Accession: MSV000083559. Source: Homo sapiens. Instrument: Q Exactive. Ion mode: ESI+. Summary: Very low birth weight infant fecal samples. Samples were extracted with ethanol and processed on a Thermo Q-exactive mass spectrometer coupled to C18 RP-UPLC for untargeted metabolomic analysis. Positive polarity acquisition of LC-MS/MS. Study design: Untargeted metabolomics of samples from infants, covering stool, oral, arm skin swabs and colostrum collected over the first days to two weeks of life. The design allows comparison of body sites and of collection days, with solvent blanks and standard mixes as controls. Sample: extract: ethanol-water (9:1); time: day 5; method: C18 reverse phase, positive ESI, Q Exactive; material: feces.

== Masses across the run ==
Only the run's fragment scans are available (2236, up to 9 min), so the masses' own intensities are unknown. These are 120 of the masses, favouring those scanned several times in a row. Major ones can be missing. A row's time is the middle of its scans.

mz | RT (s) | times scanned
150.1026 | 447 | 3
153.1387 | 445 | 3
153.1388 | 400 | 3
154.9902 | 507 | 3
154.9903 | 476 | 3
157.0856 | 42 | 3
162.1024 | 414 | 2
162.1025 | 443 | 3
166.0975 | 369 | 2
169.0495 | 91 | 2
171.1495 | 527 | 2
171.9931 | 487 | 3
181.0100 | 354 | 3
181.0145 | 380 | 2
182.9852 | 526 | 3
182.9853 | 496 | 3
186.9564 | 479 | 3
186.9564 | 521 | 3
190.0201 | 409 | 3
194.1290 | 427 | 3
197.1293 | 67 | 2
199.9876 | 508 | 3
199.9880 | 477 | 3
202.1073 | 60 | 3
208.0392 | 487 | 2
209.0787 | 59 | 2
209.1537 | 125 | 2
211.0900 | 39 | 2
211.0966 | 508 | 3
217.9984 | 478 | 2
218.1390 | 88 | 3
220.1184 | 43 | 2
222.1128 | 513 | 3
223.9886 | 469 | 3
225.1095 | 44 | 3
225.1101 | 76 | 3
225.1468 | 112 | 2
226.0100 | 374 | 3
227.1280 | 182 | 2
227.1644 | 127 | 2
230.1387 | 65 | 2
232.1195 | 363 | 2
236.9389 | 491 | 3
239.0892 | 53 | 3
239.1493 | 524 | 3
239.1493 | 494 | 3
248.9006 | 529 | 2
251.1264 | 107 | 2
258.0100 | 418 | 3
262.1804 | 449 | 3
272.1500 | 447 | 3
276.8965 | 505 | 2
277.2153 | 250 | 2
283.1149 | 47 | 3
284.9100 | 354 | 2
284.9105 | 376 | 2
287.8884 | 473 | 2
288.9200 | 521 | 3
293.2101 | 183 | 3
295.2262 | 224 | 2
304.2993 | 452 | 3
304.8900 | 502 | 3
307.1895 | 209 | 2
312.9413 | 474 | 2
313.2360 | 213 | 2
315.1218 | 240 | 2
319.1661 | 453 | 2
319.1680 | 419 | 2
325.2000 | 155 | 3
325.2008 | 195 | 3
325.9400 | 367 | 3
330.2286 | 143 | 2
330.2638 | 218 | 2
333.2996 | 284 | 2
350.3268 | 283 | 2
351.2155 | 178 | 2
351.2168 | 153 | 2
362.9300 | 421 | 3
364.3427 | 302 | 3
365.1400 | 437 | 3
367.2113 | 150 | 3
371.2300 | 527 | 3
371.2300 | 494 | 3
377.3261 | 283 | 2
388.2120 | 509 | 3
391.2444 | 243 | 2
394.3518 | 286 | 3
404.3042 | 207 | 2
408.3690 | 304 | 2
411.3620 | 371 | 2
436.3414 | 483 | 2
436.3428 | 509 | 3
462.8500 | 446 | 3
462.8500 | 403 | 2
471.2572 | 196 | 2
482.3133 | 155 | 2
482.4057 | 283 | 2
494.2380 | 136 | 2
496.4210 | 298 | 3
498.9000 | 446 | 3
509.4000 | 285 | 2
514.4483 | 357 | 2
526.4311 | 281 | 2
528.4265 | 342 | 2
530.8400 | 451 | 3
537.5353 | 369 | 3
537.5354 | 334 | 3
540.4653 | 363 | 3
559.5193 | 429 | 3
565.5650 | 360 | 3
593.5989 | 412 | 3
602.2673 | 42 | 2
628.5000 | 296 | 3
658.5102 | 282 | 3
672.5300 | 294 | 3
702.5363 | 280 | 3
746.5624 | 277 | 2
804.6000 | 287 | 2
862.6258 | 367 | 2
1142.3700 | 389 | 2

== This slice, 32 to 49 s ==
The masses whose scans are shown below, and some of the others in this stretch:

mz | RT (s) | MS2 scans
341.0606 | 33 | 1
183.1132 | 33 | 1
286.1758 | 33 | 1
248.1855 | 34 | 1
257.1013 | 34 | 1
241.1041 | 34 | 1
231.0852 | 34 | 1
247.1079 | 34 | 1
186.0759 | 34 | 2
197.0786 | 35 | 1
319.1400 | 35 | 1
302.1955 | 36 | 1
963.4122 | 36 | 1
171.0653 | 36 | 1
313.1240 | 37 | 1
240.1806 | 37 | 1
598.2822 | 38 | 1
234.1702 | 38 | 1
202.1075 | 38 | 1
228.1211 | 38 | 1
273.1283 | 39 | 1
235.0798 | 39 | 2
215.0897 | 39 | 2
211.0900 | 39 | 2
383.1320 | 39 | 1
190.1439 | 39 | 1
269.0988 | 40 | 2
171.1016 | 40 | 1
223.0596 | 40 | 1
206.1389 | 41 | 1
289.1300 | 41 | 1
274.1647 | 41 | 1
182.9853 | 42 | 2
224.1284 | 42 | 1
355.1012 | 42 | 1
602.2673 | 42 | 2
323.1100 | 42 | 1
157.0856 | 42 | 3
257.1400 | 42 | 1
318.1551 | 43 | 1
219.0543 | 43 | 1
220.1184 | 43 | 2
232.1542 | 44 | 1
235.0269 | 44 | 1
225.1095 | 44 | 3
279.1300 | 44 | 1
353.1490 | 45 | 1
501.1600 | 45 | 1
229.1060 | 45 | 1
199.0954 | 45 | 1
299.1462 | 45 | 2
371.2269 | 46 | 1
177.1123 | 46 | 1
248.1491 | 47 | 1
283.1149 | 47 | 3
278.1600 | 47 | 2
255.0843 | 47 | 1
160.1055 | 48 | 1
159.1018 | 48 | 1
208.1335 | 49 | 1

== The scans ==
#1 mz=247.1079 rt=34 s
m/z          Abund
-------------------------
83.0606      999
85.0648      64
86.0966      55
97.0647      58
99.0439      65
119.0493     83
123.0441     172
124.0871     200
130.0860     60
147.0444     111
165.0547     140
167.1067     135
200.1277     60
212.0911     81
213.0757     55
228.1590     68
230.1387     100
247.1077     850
Ion C13H15N2O3+, likely [M+H]+ of C13H14N2O3; structure open. (p = 0.79).
Annotated peaks:
- 83.0606 C4H7N2+
- 97.0647 C6H9O+
- 99.0439 C5H7O2+
- 119.0493 C8H7O+
- 123.0441 C7H7O2+
- 147.0444 C9H7O2+
- 165.0547 C9H9O3+
- 247.1077 C13H15N2O3+ precursor

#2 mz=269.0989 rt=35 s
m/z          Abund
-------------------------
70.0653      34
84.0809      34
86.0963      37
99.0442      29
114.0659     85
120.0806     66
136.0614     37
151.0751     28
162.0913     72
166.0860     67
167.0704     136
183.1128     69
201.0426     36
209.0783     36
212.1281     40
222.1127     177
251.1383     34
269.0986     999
Mass differences fit C2H4O2 to 209.0783. Low-mass fragments fit 120.0806 C8H10N+, 114.0659 C4H8N3O+, 86.0963 C5H12N+. No formula scored well. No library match.

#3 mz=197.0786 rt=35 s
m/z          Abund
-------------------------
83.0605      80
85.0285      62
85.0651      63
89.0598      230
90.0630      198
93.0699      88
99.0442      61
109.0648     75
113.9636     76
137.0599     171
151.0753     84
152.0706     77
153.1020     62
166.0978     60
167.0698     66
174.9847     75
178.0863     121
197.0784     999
Tentative composition C8H14NaO4+. This scan alone may not settle the call.

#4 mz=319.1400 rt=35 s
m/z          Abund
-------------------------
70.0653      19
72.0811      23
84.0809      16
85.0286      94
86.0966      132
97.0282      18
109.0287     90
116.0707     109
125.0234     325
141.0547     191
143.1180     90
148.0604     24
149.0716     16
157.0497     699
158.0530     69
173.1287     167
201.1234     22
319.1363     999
Low-mass fragments fit 116.0707 C5H10NO2+, 86.0966 C5H12N+, 85.0286 C4H5O2+. Tentative formulas, best first: C15H19N4O4+, score 0.32. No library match.

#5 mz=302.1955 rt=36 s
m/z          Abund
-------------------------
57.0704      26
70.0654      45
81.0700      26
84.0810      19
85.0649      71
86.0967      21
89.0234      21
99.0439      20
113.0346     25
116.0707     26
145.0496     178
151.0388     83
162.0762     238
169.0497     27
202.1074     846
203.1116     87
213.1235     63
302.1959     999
Likely CC1(C)CC(O)CC(C)(C)N1CCOC(=O)CCC(=O)O (C15H27NO5, [M+H]+). (p = 0.71).
Annotated peaks:
- 70.0654 C4H8N+
- 85.0649 C5H9O+
- 145.0496 C6H9O4+ from *CCOC(=O)CCC(=O)O
- 151.0388 C8H7O3+
- 162.0762 C6H12NO4+
- 202.1074 C9H16NO4+
- 302.1959 C15H28NO5+ precursor
Possible structures for C15H27NO5 [M+H]+ (probability):
- CC1(C)CC(O)CC(C)(C)N1CCOC(=O)CCC(=O)O (0.71)
- not listed (0.29)

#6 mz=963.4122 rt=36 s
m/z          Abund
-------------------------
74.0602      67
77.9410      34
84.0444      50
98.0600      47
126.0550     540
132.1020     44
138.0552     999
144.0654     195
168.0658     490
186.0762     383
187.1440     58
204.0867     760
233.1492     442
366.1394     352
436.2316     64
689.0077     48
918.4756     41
Low-mass fragments fit 144.0654 C6H10NO3+, 84.0444 C4H6NO+, 74.0602 C3H8NO+. No formula scored well. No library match.

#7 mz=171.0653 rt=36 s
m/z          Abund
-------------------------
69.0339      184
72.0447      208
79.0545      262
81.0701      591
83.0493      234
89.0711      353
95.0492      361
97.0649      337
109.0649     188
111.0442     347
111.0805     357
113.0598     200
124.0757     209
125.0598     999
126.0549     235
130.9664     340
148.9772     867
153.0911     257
Ion C8H11O4+, likely [M+H]+ of C8H10O4; structure open. (p = 0.86).
Annotated peaks:
- 69.0339 C4H5O+
- 79.0545 C6H7+
- 81.0701 C6H9+
- 83.0493 C5H7O+
- 95.0492 C6H7O+
- 97.0649 C6H9O+
- 109.0649 C7H9O+
- 111.0442 C6H7O2+
- 113.0598 C6H9O2+
- 125.0598 C7H9O2+

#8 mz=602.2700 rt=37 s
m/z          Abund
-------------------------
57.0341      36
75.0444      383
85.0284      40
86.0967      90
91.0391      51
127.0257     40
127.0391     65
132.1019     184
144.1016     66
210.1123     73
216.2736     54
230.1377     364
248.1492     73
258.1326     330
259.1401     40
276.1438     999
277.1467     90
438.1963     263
Ion C24H44NO16+, likely [M+H]+ of C24H43NO16; structure open. (p = 0.80).
Annotated peaks:
- 75.0444 C3H7O2+
- 85.0284 C4H5O2+
- 86.0967 C5H12N+
- 91.0391 C3H7O3+
- 127.0391 C6H7O3+
- 132.1019 C6H14NO2+
- 144.1016 C7H14NO2+
- 210.1123 C11H16NO3+
- 230.1377 C11H20NO4+
- 248.1492 C11H22NO5+
- 258.1326 C12H20NO5+
- 276.1438 C12H22NO6+
- 438.1963 C18H32NO11+

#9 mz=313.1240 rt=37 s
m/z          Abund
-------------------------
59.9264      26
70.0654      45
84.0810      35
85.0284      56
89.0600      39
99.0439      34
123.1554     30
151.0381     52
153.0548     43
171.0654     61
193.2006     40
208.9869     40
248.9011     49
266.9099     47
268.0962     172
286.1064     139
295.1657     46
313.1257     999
Low-mass fragments fit 89.0600 C4H9O2+, 85.0284 C4H5O2+, 84.0810 C5H10N+, 70.0654 C4H8N+. No formula scored well. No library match.

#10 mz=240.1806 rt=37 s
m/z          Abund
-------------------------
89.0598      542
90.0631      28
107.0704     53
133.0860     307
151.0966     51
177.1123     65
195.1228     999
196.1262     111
Likely 3,6,9,12-Tetraoxatetradecan-1-ol, CCOCCOCCOCCOCCO (C10H22O5, [M+NH4]+). (p = 0.73). Likely class: Organooxygen compounds.
Annotated peaks:
- 89.0598 C4H9O2+
- 107.0704 C4H11O3+ from *OCCOCCO
- 151.0966 C6H15O4+ from *OCCOCCOCCO
- 177.1123 C8H17O4+
- 195.1228 C8H19O5+
Possible structures for C10H22O5 [M+NH4]+ (probability):
- 3,6,9,12-Tetraoxatetradecan-1-ol, CCOCCOCCOCCOCCO (0.73)
- not listed (0.27)

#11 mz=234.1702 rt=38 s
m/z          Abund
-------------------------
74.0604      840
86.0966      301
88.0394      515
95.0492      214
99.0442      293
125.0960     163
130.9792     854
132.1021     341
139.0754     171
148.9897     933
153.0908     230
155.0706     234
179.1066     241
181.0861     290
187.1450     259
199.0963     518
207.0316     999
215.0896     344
Tentative composition C11H24NO4+. This scan alone may not settle the call. Much of the strong signal is not assigned to this ion.

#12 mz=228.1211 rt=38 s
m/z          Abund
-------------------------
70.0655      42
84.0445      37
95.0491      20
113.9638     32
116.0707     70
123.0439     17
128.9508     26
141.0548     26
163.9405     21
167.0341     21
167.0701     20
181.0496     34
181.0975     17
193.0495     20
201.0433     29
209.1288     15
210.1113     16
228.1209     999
Tentative composition C9H19NNaO4+. This scan alone may not settle the call.

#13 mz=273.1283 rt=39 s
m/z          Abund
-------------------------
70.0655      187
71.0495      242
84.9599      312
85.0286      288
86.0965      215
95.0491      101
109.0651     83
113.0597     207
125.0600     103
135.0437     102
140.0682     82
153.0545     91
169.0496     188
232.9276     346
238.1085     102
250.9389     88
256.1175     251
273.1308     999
Low-mass fragments fit 86.0965 C5H12N+, 85.0286 C4H5O2+, 71.0495 C4H7O+, 70.0655 C4H8N+. No formula scored well. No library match.

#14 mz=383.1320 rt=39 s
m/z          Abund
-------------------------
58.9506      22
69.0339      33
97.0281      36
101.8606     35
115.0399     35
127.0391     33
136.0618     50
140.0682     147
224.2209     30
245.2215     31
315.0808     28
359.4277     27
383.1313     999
Tentative composition C16H24NaO9+. This scan alone may not settle the call.

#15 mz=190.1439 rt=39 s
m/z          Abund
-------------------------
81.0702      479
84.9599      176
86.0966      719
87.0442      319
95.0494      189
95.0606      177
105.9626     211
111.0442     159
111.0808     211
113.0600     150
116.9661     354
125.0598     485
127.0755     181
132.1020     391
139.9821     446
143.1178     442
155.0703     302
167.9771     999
Tentative composition C9H20NO3+. Much of the strong signal is not assigned to this ion.

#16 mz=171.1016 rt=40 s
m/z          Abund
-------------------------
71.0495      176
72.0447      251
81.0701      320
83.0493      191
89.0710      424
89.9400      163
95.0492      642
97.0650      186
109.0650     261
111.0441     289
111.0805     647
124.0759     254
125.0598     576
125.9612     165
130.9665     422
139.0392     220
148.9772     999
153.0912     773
Mass differences fit H2O to 153.0912, C2H6O to 125.0598, C2H4O2 to 111.0805. Low-mass fragments fit 81.0701 C6H9+, 71.0495 C4H7O+. No formula scored well. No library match.

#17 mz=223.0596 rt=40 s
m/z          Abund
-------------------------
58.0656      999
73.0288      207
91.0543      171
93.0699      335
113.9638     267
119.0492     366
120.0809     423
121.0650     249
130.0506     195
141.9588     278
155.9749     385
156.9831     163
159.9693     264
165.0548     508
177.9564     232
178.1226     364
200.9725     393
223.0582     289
Low-mass fragments fit 130.0506 C5H8NO3+, 93.0699 C7H9+, 91.0543 C7H7+, 73.0288 C3H5O2+, 58.0656 C3H8N+. No formula scored well. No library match.

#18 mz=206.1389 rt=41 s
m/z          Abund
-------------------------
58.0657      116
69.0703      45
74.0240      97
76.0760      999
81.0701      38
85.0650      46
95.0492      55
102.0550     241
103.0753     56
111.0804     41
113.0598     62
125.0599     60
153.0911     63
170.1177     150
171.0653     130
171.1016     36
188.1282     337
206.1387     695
[M+H]+ of Dexpanthenol (C9H19NO4); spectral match. CC(C)(CO)C(O)C(=O)NCCCO A positional isomer or stereoisomer could give the same spectrum. Belongs to Lipids and lipid-like molecules > Fatty Acyls.
Annotated peaks:
- 58.0657 C3H8N+
- 69.0703 C5H9+
- 74.0240 C2H4NO2+
- 76.0760 C3H10NO+
- 85.0650 C5H9O+
- 95.0492 C6H7O+
- 102.0550 C4H8NO2+ from *C(=O)NCCCO
- 103.0753 C5H11O2+ from *C(O)C(C)(C)CO
- 113.0598 C6H9O2+
- 170.1177 C9H16NO2+
- 188.1282 C9H18NO3+
- 206.1387 C9H20NO4+ precursor

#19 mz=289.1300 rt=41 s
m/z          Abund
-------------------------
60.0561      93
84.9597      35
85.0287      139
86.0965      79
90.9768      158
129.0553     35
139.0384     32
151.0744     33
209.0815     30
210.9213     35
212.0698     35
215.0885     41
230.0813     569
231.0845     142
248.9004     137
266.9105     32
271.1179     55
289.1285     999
Tentative composition C14H17N4O3+. (p = 0.63).
Annotated peaks:
- 85.0287 C4H5O2+
- 86.0965 C5H12N+
- 129.0553 C6H9O3+
- 139.0384 C7H7O3+
- 209.0815 C12H9N4+
- 212.0698 C13H10NO2+
- 230.0813 C13H12NO3+
- 271.1179 C14H15N4O2+
- 289.1285 C14H17N4O3+ precursor

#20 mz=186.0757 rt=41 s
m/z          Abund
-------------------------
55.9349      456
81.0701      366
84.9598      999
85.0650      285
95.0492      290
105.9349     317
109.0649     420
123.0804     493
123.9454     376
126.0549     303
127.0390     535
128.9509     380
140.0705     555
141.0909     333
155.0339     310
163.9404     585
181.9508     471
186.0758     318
Tentative composition C8H12NO4+. This scan alone may not settle the call. (p = 0.84).
Annotated peaks:
- 81.0701 C6H9+
- 85.0650 C5H9O+
- 95.0492 C6H7O+
- 109.0649 C7H9O+
- 126.0549 C6H8NO2+
- 127.0390 C6H7O3+
- 140.0705 C7H10NO2+
- 155.0339 C7H7O4+
- 186.0758 C8H12NO4+ precursor

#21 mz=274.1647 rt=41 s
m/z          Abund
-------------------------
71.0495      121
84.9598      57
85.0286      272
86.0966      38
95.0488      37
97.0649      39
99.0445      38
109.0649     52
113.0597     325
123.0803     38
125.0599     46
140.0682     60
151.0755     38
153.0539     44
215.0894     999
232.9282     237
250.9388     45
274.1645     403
Tentative composition C13H24NO5+.

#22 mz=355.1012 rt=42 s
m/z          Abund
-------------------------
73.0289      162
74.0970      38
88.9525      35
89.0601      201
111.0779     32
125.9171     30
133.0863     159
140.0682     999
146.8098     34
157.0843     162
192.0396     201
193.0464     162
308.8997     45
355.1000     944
Tentative composition C14H20NaO9+. (p = 0.82).
Annotated peaks:
- 73.0289 C3H5O2+
- 89.0601 C4H9O2+
- 133.0863 C6H13O3+
- 157.0843 C6H14NaO3+
- 192.0396 C8H9NaO4+•
- 193.0464 C8H10NaO4+
- 355.1000 C14H20NaO9+ precursor

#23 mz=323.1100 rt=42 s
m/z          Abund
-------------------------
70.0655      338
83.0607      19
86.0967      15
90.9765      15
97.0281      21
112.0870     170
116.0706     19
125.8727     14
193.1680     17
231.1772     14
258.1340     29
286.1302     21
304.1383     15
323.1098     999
Low-mass fragments fit 116.0706 C5H10NO2+, 83.0607 C4H7N2+, 70.0655 C4H8N+. Tentative formulas, best first: C12H15N6O5+, score 0.24. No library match.

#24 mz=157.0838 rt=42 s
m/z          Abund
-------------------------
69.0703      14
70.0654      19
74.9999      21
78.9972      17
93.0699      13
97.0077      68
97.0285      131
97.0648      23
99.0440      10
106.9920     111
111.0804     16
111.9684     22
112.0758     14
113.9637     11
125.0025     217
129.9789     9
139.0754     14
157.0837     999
Tentative composition C6H14NaO3+.

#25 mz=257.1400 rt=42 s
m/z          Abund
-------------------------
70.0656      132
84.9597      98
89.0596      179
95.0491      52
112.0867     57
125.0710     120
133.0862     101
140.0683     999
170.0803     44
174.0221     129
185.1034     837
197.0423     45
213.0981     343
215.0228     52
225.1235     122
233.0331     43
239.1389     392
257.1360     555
Low-mass fragments fit 89.0596 C4H9O2+, 70.0656 C4H8N+. No formula scored well. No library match.

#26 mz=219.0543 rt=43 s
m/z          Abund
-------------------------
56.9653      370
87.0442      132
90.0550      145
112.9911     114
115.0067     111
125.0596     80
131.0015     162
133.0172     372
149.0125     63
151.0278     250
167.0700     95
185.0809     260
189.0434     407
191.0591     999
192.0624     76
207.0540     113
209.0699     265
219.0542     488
Tentative composition C14H7N2O+. Possibly formed in the source.

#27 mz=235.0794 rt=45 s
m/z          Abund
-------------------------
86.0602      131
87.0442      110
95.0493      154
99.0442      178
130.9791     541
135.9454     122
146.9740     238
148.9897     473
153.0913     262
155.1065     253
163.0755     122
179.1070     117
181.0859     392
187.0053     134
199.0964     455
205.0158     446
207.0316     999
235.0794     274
Tentative composition C8H12N4NaO3+. This ion alone may not settle the call. Much of the strong signal is not assigned to this ion.

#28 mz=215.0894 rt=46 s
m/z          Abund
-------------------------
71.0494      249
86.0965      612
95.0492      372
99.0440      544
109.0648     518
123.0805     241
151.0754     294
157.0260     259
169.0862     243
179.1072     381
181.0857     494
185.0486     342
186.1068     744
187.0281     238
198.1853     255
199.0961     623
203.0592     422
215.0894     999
No formula scored well. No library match.

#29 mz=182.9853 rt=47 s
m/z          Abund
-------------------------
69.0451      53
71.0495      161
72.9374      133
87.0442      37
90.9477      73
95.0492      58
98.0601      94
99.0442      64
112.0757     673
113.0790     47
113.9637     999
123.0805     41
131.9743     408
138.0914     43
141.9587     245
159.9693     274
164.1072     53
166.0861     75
Reads as iron adduct ion (FeC5H7N2O2+). This scan alone may not settle the call. (p = 0.92)

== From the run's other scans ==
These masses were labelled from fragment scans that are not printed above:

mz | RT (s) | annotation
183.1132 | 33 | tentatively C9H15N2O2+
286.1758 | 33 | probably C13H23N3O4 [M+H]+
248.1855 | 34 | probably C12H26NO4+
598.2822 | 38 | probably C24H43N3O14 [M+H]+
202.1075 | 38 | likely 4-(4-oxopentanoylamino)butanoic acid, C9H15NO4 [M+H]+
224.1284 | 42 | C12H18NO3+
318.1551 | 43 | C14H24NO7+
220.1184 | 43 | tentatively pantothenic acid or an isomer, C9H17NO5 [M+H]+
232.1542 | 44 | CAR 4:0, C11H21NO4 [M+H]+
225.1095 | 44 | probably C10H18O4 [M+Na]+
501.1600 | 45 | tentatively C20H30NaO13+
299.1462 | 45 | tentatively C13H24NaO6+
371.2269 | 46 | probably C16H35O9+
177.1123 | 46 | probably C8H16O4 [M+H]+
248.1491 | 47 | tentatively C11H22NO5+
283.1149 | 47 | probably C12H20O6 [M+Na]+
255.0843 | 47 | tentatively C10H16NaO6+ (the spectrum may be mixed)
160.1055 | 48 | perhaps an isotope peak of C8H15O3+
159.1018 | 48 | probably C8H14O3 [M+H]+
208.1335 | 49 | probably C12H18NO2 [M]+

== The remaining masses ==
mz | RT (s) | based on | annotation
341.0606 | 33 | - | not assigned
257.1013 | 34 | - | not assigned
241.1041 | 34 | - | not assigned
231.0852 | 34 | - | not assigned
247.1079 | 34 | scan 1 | probably C13H14N2O3 [M+H]+
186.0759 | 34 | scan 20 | tentatively C8H12NO4+
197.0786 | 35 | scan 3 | tentatively C8H14NaO4+
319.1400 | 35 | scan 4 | not assigned
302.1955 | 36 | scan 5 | likely CC1(C)CC(O)CC(C)(C)N1CCOC(=O)CCC(=O)O, C15H27NO5 [M+H]+, usually a lab contaminant
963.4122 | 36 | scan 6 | not assigned
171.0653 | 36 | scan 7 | probably C8H10O4 [M+H]+
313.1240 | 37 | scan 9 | not assigned
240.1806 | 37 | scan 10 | likely 3,6,9,12-Tetraoxatetradecan-1-ol, C10H22O5 [M+NH4]+, usually a lab contaminant
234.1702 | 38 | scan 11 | tentatively C11H24NO4+ (the spectrum may be mixed)
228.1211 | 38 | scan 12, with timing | probably [M+Na]+ of the molecule that gives 206.1389 (putatively Dexpanthenol)
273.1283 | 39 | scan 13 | not assigned
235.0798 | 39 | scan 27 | tentatively C8H12N4NaO3+ (the spectrum may be mixed)
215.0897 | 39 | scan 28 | not assigned
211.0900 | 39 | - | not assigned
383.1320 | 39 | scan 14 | tentatively C16H24NaO9+
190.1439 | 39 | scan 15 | tentatively C9H20NO3+ (the spectrum may be mixed)
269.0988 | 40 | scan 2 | not assigned
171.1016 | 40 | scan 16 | not assigned
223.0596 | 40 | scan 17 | not assigned
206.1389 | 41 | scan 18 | putatively Dexpanthenol, C9H19NO4 [M+H]+
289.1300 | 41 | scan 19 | tentatively C14H17N4O3+
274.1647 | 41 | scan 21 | tentatively C13H24NO5+
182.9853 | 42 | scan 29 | probably an iron adduct ion
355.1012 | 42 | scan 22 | tentatively C14H20NaO9+
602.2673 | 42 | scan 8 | probably C24H43NO16 [M+H]+
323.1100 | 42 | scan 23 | not assigned
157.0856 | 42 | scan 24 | tentatively C6H14NaO3+
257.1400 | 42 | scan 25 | not assigned
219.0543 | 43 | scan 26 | tentatively C14H7N2O+
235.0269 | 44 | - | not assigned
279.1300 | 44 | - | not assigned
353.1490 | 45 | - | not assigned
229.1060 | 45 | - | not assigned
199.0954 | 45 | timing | probably [M+Na]+ of the molecule that gives 177.1123 (C8H16O4)
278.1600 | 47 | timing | probably [M+NH4]+ of the molecule that gives 283.1149 (C12H20O6)

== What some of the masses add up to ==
- At 41 s, 2 masses probably come from one molecule, putatively Dexpanthenol (C9H19NO4): 206.1389 [M+H]+ and 228.1211 [M+Na]+.
- At 46 s, 2 masses probably come from one molecule, C8H16O4: 177.1123 [M+H]+ and 199.0954 [M+Na]+.
- At 47 s, 2 masses probably come from one molecule, C12H20O6: 283.1149 [M+Na]+ and 278.1600 [M+NH4]+.